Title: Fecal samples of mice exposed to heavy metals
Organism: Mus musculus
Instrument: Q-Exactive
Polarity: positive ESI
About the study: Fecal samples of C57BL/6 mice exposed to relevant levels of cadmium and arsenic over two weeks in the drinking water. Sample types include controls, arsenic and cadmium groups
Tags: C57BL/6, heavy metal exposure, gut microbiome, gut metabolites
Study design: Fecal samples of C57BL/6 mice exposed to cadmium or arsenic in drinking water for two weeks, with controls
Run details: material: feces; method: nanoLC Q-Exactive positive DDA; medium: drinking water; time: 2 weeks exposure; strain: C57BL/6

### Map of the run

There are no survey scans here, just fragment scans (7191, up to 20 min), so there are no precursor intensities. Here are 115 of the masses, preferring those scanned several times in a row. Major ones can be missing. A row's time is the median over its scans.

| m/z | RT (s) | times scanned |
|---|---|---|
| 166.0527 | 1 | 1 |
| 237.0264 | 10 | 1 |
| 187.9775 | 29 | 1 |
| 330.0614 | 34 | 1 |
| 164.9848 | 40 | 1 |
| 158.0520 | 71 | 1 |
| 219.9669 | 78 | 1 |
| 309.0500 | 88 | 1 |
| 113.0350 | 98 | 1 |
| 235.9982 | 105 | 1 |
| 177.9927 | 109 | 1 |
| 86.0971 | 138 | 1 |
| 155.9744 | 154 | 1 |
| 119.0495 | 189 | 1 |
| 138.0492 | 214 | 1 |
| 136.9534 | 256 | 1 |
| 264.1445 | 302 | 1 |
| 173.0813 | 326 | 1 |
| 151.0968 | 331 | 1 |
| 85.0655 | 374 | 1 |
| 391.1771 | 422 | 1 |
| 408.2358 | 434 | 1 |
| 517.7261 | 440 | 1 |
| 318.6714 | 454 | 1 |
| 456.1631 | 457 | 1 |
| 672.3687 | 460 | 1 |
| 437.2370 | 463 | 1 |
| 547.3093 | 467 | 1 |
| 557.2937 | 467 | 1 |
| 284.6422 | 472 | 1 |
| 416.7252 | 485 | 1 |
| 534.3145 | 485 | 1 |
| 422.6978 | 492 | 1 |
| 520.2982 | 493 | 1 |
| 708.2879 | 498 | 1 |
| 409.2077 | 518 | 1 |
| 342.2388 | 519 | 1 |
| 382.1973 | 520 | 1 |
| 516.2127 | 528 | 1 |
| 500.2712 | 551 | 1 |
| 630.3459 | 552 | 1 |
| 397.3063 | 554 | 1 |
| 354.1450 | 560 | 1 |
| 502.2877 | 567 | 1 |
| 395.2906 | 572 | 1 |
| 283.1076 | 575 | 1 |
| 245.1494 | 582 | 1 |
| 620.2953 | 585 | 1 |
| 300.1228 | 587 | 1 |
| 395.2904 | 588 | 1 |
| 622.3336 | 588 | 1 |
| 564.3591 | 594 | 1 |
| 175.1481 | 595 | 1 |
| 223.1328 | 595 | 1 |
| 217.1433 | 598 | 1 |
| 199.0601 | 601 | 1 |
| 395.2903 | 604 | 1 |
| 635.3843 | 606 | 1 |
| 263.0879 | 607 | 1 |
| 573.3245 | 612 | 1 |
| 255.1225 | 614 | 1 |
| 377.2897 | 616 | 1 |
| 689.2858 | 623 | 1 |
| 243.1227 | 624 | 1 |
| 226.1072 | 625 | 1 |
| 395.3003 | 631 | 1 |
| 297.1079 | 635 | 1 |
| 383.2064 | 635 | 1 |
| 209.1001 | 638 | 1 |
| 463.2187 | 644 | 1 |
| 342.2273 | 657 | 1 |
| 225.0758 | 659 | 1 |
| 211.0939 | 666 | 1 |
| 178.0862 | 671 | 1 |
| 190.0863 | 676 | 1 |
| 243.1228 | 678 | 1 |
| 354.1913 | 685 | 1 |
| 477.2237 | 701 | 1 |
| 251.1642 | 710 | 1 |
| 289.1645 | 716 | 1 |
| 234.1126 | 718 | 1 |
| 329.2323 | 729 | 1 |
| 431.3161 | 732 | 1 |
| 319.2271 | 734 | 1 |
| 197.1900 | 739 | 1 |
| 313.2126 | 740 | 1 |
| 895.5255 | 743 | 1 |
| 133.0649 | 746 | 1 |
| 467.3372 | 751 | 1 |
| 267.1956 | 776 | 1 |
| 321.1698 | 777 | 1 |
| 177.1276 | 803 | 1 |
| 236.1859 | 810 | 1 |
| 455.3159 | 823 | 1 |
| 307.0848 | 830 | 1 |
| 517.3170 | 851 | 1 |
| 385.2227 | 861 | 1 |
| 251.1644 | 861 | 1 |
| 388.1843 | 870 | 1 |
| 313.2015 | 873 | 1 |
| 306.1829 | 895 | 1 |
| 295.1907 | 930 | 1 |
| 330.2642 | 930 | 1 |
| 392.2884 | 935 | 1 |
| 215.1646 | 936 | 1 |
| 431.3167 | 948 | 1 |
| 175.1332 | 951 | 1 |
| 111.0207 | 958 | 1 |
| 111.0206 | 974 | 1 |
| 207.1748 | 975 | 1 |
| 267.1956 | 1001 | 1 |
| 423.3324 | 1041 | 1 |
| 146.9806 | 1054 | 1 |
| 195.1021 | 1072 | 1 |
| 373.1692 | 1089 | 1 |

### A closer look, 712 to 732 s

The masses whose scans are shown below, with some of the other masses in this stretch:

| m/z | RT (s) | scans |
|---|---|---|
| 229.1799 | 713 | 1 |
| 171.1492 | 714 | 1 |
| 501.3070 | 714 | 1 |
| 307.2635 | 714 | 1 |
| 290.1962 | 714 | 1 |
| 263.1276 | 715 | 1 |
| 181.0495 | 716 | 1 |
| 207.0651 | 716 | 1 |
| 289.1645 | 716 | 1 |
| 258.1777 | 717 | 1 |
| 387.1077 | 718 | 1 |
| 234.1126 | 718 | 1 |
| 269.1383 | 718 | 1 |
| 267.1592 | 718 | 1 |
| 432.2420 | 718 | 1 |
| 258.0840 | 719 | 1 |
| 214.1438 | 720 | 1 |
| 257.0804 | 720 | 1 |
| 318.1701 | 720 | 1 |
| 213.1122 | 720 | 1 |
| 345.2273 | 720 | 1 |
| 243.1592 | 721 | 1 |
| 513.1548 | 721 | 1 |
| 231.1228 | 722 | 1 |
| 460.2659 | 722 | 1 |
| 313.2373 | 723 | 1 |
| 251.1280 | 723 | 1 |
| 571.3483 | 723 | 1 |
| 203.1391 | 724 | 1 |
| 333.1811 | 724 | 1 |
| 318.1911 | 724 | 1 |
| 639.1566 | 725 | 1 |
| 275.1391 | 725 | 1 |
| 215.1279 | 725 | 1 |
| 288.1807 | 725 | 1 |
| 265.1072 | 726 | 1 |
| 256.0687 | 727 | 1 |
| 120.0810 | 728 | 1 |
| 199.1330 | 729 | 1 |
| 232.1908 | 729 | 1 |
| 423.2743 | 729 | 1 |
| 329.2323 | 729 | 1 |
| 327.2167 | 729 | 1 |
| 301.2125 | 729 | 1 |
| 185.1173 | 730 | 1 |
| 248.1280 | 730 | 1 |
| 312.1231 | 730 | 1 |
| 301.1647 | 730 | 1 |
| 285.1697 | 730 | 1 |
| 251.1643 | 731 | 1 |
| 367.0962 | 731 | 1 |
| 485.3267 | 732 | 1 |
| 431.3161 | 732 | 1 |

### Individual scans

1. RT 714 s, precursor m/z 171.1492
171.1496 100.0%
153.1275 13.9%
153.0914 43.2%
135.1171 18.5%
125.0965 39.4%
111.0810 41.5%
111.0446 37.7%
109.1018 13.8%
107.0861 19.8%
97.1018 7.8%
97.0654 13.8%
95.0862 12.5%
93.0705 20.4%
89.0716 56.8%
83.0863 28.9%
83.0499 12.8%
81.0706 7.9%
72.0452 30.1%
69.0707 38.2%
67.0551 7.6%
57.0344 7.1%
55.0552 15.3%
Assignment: Ion C9H19N2O+, likely [M+H]+ of C9H18N2O; structure open.
Structure candidates for C9H18N2O [M+H]+, most likely first: 0.12 3-Cyclohexyl-1,1-dimethylurea, CN(C)C(=O)NC1CCCCC1 | 0.88 something else

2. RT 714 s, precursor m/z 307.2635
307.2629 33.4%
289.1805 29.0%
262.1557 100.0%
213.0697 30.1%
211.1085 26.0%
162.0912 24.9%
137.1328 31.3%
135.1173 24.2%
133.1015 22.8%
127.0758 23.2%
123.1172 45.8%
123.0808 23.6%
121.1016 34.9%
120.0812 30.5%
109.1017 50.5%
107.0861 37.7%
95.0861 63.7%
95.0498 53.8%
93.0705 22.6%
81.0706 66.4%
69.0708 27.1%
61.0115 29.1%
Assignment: By mass alone: 123.1172 C9H15+, 109.1017 C8H13+, 95.0861 C7H11+, 95.0498 C6H7O+, 81.0706 C6H9+.

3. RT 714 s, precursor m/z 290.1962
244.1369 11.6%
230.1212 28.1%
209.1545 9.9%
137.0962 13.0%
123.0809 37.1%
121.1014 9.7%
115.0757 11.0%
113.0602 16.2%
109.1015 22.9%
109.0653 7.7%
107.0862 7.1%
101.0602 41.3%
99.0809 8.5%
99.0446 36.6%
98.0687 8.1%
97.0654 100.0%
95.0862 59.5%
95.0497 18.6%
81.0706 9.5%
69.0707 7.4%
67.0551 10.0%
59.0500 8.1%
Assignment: Ion C14H28NO5+, likely [M+NH4]+ of C14H24O5; structure open.

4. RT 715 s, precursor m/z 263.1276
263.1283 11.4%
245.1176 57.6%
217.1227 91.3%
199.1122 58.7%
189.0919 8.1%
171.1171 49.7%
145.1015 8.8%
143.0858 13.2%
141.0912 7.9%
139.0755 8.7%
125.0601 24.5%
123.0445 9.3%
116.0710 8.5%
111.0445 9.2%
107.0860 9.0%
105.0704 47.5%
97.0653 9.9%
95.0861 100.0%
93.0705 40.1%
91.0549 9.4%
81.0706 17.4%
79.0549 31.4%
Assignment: Ion C15H19O4+, likely [M+H]+ of C15H18O4; structure open.

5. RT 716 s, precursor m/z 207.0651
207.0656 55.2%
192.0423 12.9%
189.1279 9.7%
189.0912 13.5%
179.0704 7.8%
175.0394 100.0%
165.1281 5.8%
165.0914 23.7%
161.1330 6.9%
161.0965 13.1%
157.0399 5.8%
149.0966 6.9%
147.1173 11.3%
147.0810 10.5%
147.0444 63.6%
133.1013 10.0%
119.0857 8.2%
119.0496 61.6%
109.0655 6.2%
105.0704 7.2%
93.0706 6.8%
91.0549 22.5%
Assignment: Ion formula C11H11O4+; adduct and structure open. Likely class: Cinnamic acids and derivatives.

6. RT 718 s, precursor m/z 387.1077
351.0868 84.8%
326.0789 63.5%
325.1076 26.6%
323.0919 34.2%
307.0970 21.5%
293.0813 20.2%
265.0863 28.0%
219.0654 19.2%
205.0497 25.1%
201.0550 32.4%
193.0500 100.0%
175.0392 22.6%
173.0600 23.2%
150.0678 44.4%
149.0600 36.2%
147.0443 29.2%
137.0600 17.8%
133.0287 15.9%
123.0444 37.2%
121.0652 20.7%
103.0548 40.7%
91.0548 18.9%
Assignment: Ion C20H19O8+, likely [M+H]+ of C20H18O8; structure open.
Structure candidates for C20H18O8 [M+H]+, most likely first: 0.09 DCA-CC, COc1cc(C2Oc3c(OC)cc(C=CC(=O)O)cc3C2C(=O)O)ccc1O | 0.04 COc1cc(C=CC(=O)O)ccc1Oc1cc(C=CC(=O)O)cc(OC)c1O | 0.87 something else

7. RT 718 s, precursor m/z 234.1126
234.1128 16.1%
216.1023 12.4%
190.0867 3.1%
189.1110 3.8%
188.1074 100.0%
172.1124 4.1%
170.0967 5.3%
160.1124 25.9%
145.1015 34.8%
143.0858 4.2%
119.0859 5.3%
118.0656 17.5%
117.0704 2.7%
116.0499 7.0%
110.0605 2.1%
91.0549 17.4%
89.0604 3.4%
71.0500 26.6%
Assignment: Ion formula C13H16NO3+; adduct and structure open.

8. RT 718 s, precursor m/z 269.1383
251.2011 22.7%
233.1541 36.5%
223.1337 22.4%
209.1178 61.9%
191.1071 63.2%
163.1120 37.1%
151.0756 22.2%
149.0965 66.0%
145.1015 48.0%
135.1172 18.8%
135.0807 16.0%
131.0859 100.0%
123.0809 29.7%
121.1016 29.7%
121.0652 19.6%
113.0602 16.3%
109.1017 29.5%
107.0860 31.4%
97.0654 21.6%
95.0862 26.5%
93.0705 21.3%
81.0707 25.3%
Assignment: Ion formula C14H21O5+; adduct and structure open.

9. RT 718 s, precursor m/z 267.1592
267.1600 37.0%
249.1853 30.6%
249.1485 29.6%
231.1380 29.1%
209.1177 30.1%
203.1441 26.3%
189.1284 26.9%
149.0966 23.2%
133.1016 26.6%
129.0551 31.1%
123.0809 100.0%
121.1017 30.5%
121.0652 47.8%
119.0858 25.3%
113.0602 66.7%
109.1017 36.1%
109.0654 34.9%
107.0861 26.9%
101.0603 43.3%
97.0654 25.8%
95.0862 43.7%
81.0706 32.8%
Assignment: Ion formula C15H23O4+; adduct and structure open.

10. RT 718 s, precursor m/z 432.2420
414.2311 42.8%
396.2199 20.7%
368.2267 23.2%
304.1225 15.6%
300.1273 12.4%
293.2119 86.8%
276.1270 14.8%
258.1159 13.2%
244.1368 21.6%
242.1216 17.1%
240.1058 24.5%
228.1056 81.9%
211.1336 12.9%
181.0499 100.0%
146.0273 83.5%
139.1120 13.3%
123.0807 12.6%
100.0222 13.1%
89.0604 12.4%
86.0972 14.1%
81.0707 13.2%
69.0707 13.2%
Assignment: Ion C21H38NO6S+, likely [M+H]+ of C21H37NO6S; structure open.
Structure candidates for C21H37NO6S [M+H]+, most likely first: 0.13 CCCCCC(O)C(C=CC(=O)CCCCCCCC(=O)O)SCC(N)C(=O)O (in silico) | 0.07 CCCCCC1OC1C(CC(=O)CCCCCCCC(=O)O)SCC(N)C(=O)O (in silico) | 0.80 something else

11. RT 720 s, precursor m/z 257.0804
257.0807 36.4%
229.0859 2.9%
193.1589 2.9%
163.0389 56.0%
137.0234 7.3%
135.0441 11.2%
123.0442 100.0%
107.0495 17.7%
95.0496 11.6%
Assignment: Putatively Dihydrodaidzein (C15H12O4, [M+H]+): O=C1c2ccc(O)cc2OCC1c1ccc(O)cc1 Isomers are not excluded.

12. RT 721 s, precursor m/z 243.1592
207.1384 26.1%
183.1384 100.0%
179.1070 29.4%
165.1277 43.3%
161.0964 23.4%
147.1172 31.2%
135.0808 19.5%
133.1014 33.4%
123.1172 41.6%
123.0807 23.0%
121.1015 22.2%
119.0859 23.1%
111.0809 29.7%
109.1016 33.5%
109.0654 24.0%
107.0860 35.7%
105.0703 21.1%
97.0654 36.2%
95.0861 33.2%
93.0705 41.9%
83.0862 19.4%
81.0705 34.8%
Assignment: Best ion formula, uncertain: C13H23O4+.

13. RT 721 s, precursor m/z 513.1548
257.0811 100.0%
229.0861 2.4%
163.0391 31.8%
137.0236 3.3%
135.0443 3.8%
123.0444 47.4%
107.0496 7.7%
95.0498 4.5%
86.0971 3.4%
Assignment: Elutes with scan 11, and together they fit one molecule, C15H12O4, as [M+H]+ there and [2M+H]+ here. The ion is then C30H25O8+.

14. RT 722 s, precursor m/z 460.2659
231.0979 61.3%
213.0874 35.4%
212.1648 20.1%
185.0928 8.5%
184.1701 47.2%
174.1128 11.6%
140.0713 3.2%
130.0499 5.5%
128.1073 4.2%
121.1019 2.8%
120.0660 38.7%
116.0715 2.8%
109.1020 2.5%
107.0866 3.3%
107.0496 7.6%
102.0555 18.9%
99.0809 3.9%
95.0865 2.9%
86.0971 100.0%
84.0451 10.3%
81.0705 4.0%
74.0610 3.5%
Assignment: Ion formula C21H38N3O8+; adduct and structure open.

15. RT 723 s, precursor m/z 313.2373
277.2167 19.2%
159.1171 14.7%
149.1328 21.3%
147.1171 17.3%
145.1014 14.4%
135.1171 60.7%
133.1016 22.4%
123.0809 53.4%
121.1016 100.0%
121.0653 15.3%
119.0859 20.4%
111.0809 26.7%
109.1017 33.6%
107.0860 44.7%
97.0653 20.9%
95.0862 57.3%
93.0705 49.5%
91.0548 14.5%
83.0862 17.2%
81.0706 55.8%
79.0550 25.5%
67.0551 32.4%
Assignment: Ion formula C18H33O4+; adduct and structure open.

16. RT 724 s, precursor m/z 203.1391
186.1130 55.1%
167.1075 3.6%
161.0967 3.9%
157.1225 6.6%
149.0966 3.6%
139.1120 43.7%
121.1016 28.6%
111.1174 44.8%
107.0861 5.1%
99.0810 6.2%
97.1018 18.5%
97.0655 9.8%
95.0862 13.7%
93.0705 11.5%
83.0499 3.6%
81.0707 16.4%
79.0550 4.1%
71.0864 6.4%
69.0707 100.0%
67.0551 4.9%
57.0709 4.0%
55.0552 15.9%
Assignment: Ion formula C9H19N2O3+; adduct and structure open.

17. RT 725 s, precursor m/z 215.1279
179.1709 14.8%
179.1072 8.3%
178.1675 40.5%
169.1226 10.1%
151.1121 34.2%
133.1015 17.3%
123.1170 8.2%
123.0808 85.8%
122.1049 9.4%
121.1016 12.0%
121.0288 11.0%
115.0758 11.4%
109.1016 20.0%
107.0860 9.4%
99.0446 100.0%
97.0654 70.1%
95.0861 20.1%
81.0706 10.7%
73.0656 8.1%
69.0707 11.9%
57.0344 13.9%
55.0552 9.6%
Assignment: Ion C11H19O4+, likely [M+H]+ of C11H18O4; structure open.

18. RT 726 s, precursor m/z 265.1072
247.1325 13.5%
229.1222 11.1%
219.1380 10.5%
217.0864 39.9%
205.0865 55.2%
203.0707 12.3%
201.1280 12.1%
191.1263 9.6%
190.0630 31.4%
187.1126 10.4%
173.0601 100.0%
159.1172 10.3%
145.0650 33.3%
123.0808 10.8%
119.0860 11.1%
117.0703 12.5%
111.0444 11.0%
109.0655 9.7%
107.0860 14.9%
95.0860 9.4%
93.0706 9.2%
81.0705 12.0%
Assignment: Ion formula C14H17O5+; adduct and structure open.

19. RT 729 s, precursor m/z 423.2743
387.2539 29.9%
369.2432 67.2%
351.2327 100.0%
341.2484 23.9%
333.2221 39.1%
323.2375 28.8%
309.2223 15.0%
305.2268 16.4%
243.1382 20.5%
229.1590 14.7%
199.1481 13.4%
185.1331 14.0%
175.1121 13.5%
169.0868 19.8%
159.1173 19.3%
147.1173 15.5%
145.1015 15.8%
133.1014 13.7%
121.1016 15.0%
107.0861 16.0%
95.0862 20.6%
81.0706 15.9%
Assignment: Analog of 3-alpha-7-beta-12-keto (CC(CCC(=O)O)C1CCC2C3C(O)CC4CC(O)CCC4(C)C3CC(=O)C12C); mass difference +15.9949, +O. Formula C24H38O6, [M+H]+. The formula is firmer than the structure.

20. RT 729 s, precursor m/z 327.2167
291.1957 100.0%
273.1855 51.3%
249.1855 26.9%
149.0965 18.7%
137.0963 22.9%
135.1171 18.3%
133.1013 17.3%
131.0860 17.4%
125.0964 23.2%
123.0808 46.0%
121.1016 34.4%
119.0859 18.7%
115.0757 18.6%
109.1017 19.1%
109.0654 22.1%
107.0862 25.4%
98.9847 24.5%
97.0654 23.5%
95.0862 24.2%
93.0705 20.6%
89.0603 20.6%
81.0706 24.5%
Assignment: Ion formula C18H31O5+; adduct and structure open.

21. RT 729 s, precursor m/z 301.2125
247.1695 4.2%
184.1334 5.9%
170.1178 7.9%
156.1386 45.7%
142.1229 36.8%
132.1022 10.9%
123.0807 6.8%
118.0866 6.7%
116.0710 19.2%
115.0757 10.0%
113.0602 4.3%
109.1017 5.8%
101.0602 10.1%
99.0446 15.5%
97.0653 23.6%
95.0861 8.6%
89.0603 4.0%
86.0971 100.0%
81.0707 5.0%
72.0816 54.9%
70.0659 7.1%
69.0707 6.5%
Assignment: Ion C15H29N2O4+, likely [M+H]+ of C15H28N2O4; structure open.
Structure candidates for C15H28N2O4 [M+H]+, most likely first: 0.05 CCCC(=O)NC(C(=O)NC(C(=O)O)C(C)C)C(C)CC | 0.05 CCCC(=O)NC(C(=O)NC(C(=O)O)C(C)CC)C(C)C | 0.90 something else

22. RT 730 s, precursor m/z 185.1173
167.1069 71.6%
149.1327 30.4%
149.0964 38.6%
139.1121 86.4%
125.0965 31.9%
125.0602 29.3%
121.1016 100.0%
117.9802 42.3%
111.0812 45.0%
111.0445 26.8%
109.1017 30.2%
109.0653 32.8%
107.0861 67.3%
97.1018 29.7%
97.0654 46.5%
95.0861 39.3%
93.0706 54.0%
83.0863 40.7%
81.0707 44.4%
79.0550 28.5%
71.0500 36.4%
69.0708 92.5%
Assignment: Ion C10H17O3+, likely [M+H]+ of C10H16O3; structure open.

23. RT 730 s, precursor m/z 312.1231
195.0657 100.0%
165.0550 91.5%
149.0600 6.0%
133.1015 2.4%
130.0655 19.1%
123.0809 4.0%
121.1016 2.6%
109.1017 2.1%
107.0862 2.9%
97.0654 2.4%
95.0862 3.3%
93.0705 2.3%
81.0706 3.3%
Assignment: Ion formula C18H18NO4+; adduct and structure open.

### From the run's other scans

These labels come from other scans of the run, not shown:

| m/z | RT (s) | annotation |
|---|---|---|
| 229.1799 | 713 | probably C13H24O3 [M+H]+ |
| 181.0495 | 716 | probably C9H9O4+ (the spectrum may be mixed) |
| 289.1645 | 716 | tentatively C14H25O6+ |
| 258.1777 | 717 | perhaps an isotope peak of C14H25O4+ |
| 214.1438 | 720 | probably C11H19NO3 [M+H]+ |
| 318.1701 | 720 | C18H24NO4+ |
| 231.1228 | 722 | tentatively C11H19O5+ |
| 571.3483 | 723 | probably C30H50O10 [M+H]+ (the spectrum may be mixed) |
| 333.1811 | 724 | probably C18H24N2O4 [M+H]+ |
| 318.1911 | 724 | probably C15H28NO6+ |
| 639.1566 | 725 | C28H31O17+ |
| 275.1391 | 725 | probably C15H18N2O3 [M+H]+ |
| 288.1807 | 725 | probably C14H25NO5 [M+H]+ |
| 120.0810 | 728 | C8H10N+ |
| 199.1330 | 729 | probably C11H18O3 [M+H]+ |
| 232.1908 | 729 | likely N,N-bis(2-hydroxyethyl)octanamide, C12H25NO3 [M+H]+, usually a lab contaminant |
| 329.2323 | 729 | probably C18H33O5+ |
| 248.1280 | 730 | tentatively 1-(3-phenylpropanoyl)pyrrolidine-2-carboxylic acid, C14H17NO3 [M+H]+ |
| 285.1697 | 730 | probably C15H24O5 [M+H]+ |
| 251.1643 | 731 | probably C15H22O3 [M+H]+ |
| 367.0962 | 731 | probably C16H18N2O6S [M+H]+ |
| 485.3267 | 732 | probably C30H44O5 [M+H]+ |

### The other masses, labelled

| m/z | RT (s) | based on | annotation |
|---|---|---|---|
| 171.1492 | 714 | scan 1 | probably C9H18N2O [M+H]+ |
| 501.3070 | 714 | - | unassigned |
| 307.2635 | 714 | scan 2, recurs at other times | unassigned (perhaps background, or a peak's tail) |
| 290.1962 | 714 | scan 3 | probably C14H24O5 [M+NH4]+ |
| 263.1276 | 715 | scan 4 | probably C15H18O4 [M+H]+ |
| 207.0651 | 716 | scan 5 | C11H11O4+ |
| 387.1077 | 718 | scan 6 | probably C20H18O8 [M+H]+ |
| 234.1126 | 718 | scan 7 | C13H16NO3+ |
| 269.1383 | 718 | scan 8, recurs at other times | C14H21O5+ (perhaps background, or a peak's tail) |
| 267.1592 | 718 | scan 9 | C15H23O4+ |
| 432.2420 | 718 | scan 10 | probably C21H37NO6S [M+H]+ |
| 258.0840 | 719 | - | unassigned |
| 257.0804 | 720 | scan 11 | putatively Dihydrodaidzein, C15H12O4 [M+H]+ |
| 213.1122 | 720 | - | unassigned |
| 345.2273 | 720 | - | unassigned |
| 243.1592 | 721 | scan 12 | tentatively C13H23O4+ |
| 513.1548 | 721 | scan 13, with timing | probably [2M+H]+ of the molecule that gives 257.0804 (putatively Dihydrodaidzein) |
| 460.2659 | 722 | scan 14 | C21H38N3O8+ |
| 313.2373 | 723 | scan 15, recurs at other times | C18H33O4+ (perhaps background, or a peak's tail) |
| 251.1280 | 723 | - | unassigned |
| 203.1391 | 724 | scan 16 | C9H19N2O3+ |
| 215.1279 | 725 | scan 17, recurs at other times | probably C11H18O4 [M+H]+ (perhaps background, or a peak's tail) |
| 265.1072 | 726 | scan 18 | C14H17O5+ |
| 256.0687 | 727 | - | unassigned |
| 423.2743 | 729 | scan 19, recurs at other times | probably C24H38O6 [M+H]+ (perhaps background, or a peak's tail) |
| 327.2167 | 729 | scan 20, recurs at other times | C18H31O5+ (perhaps background, or a peak's tail) |
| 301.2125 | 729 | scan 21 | probably C15H28N2O4 [M+H]+ |
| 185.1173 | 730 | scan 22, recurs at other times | probably C10H16O3 [M+H]+ (perhaps background, or a peak's tail) |
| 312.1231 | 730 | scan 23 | C18H18NO4+ |
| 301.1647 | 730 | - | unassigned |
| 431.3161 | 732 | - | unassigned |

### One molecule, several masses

- At 720 s, 2 masses probably come from one molecule, putatively Dihydrodaidzein (C15H12O4): 257.0804 [M+H]+ and 513.1548 [2M+H]+.